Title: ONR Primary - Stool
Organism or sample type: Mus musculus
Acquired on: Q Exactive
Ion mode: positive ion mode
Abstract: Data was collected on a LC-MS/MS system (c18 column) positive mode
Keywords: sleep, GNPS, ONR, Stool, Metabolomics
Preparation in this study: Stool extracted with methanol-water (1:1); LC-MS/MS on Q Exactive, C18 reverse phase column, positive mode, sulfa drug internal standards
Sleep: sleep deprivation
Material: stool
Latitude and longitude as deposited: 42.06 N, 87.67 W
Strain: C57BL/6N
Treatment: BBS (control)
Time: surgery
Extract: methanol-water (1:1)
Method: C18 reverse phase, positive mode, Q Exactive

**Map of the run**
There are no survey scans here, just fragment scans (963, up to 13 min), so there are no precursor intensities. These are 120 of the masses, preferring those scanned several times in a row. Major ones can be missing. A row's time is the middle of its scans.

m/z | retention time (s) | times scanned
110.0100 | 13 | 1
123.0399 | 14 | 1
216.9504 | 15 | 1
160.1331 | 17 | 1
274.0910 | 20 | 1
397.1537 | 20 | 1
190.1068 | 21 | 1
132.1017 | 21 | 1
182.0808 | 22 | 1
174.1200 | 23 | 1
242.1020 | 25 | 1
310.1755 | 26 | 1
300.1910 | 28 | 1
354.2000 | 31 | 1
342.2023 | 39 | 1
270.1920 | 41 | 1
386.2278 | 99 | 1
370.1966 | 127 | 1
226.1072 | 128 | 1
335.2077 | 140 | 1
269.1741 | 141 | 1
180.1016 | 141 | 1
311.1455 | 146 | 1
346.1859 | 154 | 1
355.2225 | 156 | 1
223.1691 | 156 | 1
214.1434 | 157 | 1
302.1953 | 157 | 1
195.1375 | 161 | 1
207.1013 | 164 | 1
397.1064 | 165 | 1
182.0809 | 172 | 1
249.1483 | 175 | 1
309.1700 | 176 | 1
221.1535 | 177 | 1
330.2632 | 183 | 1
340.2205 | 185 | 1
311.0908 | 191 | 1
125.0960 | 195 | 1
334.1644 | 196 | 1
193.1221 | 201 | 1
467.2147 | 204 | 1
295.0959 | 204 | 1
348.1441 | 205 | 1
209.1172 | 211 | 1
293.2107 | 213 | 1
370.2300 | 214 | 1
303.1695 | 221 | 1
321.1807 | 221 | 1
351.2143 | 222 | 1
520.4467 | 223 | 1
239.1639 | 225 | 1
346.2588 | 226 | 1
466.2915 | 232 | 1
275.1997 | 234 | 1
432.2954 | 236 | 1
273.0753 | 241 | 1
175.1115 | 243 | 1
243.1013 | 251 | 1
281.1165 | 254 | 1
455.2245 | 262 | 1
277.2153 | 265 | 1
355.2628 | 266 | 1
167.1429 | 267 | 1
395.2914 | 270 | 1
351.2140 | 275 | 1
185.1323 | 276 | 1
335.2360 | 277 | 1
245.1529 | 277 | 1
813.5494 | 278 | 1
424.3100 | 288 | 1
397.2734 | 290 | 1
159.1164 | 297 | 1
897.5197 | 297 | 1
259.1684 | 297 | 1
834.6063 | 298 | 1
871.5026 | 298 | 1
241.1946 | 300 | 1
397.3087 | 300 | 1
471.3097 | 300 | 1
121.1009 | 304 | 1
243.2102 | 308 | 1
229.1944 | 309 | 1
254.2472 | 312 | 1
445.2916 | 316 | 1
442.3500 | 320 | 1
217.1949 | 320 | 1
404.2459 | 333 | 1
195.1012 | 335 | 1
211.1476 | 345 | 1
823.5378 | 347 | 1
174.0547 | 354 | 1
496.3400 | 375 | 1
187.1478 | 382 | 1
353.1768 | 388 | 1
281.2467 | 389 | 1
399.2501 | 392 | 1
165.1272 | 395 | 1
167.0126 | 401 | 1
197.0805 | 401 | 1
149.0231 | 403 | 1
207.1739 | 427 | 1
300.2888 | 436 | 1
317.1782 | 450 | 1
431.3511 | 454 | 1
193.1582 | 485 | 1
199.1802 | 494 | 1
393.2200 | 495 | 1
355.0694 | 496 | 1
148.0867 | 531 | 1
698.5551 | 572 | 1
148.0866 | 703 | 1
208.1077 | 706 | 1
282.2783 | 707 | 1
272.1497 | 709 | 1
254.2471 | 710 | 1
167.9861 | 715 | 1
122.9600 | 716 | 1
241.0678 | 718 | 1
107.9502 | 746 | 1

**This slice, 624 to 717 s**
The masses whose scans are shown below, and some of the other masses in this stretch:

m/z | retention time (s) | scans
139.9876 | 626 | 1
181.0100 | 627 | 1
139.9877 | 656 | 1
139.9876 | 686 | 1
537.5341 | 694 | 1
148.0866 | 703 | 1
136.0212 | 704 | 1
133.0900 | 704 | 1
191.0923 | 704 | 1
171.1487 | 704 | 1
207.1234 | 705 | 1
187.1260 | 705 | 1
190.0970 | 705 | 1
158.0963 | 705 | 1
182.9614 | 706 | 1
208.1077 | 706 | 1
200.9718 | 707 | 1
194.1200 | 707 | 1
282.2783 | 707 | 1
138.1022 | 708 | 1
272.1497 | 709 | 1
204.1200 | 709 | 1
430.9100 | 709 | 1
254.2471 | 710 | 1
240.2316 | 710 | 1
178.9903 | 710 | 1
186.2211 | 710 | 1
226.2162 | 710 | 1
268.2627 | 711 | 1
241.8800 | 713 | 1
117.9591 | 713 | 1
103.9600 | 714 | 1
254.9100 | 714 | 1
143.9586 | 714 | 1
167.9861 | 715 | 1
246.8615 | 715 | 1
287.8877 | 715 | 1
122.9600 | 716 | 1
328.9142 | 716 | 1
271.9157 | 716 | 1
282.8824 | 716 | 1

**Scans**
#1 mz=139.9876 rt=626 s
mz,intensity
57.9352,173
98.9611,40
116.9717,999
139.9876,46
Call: Reads as inorganic or metal-containing ion. Estimated probability 0.80.

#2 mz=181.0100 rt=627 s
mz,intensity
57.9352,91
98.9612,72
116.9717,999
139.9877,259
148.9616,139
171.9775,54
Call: Reads as inorganic or metal-containing ion. Estimated probability 0.80.

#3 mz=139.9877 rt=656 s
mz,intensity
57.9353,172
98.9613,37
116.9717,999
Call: Reads as inorganic or metal-containing ion. Estimated probability 0.80.

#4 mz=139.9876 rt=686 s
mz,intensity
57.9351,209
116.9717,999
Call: Reads as inorganic or metal-containing ion. Estimated probability 0.65.

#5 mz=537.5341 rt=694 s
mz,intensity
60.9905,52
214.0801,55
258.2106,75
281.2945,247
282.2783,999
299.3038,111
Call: Likely N-[2-(hexadecanoylamino)ethyl]hexadecanamide, CCCCCCCCCCCCCCCC(=O)NCCNC(=O)CCCCCCCCCCCCCCC or a close isomer (C34H68N2O2, [M+H]+). Estimated probability 0.72.
Peak assignments: 281.2945: C18H37N2+ | 282.2783: C18H36NO+

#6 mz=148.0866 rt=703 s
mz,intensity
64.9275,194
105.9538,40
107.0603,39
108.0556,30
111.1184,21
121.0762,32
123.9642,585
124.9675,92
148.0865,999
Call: Composition C8H10N3+; not identified further. This scan alone may not settle the call.

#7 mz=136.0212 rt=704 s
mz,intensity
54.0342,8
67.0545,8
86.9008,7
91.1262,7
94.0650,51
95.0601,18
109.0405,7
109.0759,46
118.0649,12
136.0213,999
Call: No formula scored well. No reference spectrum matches.

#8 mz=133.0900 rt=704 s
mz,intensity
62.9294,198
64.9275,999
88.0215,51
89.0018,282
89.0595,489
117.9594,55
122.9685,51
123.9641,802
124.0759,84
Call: No formula scored well. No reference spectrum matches.

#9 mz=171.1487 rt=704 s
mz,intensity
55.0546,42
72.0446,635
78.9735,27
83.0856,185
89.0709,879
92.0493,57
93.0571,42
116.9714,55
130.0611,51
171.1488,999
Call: C9H19N2O+; most likely C9H18N2O as [M+H]+. No structure assigned. Estimated probability 0.89.
Structure candidates for C9H18N2O [M+H]+, most likely first: 23% 3-Cyclohexyl-1,1-dimethylurea, CN(C)C(=O)NC1CCCCC1 | 77% other
Peak assignments: 55.0546: C4H7+ | 72.0446: C3H6NO+ (loss of C6H13N) | 83.0856: C6H11+ (loss of C3H8N2O) | 89.0709: C3H9N2O+ (loss of C6H10) | 92.0493: C6H6N+ | 171.1488: precursor

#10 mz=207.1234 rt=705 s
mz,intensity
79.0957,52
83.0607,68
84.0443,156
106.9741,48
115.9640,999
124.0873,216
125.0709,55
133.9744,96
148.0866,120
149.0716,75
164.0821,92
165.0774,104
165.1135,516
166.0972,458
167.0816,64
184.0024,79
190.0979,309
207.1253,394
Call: Composition C10H15N4O+; not identified further. Estimated probability 0.95.
Peak assignments: 83.0607: C4H7N2+ | 84.0443: C4H6NO+ | 124.0873: C6H10N3+ (loss of C4H5NO) | 125.0709: C6H9N2O+ (loss of C4H6N2) | 148.0866: C8H10N3+ (loss of C2H5NO) | 149.0716: C8H9N2O+ (loss of C2H6N2) | 164.0821: C8H10N3O+ (loss of C2H5N) | 165.0774: C7H9N4O+ (loss of C3H6) | 165.1135: C8H13N4+ (loss of C2H2O) | 166.0972: C8H12N3O+ (loss of C2H3N) | 190.0979: C10H12N3O+ (loss of NH3) | 207.1253: precursor

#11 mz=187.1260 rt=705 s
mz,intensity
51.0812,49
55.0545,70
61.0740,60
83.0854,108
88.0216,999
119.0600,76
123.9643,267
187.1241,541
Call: Tentative formulas, best first: C9H19N2S+, score 0.60. Top candidate: [M+H]+ of C9H18N2S. Assuming C9H19N2S+: peaks explained: 88.0216 C3H6NS+, 83.0854 C6H11+, 55.0545 C4H7+. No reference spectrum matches.

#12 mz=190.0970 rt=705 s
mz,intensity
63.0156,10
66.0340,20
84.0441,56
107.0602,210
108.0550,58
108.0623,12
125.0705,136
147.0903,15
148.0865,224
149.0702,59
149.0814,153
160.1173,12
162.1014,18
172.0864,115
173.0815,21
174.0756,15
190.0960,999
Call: C10H12N3O+; most likely C10H11N3O as [M+H]+. No structure assigned. Estimated probability 0.77.
Structure candidates for C10H11N3O [M+H]+, most likely first: 10% Cc1cc(C)n2c(=O)cc(C)nc2n1 (in silico) | 90% other
Peak assignments: 66.0340: C4H4N+ | 84.0441: C4H6NO+ | 107.0602: C6H7N2+ (loss of C4H5NO) | 108.0550: C5H6N3+ (loss of C5H6O) | 125.0705: C6H9N2O+ (loss of C4H3N) | 148.0865: C8H10N3+ (loss of C2H2O) | 149.0702: C8H9N2O+ (loss of C2H3N) | 162.1014: C9H12N3+ (loss of CO) | 172.0864: C10H10N3+ (loss of H2O) | 190.0960: precursor

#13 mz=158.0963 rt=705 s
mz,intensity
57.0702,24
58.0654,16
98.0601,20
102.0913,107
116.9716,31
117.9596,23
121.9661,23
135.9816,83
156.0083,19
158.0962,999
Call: Reads as inorganic or metal-containing ion. This scan alone may not settle the call. Estimated probability 0.78.

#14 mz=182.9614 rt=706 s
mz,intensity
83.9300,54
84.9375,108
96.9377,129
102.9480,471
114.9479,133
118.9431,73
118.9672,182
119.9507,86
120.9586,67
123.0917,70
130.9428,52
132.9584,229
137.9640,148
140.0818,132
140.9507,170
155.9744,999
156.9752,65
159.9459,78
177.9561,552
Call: Reads as inorganic or metal-containing ion. Estimated probability 0.80.

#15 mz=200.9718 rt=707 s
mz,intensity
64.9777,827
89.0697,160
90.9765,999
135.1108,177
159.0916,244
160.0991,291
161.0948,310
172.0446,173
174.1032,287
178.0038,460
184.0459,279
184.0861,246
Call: Reads as inorganic or metal-containing ion. Estimated probability 0.80.

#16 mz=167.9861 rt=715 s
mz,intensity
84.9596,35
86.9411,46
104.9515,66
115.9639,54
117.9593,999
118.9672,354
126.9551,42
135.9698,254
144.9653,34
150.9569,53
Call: Reads as inorganic or metal-containing ion. Estimated probability 0.80.

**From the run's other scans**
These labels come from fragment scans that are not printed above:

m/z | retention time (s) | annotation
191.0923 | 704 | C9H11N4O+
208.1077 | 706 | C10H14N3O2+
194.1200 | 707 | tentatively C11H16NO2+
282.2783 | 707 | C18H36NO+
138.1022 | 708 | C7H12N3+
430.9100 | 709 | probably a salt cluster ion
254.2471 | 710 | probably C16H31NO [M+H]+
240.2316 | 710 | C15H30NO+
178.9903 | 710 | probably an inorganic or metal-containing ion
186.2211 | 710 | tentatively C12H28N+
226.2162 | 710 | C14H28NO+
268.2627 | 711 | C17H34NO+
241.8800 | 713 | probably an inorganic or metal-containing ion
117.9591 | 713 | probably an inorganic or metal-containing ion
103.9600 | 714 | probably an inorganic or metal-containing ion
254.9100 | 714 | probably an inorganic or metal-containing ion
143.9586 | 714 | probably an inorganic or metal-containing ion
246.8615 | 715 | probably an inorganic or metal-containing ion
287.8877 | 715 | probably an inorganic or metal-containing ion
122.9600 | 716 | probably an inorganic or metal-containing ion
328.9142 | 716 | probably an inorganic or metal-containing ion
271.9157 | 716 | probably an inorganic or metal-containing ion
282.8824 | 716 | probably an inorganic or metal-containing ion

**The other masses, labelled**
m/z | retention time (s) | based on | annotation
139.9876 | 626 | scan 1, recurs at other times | probably an inorganic or metal-containing ion (perhaps background, or a peak's tail)
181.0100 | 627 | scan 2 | probably an inorganic or metal-containing ion
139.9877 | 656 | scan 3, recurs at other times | probably an inorganic or metal-containing ion (perhaps background, or a peak's tail)
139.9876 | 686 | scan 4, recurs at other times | probably an inorganic or metal-containing ion (perhaps background, or a peak's tail)
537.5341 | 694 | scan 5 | likely N-[2-(hexadecanoylamino)ethyl]hexadecanamide or an isomer, C34H68N2O2 [M+H]+, usually a lab contaminant
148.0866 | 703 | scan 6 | probably C8H10N3+
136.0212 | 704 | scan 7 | no label
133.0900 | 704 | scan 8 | no label
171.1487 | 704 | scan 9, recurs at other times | probably C9H18N2O [M+H]+ (perhaps background, or a peak's tail)
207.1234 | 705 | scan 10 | C10H15N4O+
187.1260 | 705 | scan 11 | no label
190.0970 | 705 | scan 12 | probably C10H11N3O [M+H]+
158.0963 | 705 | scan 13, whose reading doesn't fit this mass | no label
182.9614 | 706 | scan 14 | probably an inorganic or metal-containing ion
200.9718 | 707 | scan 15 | probably an inorganic or metal-containing ion
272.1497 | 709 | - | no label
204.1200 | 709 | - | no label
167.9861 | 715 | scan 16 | probably an inorganic or metal-containing ion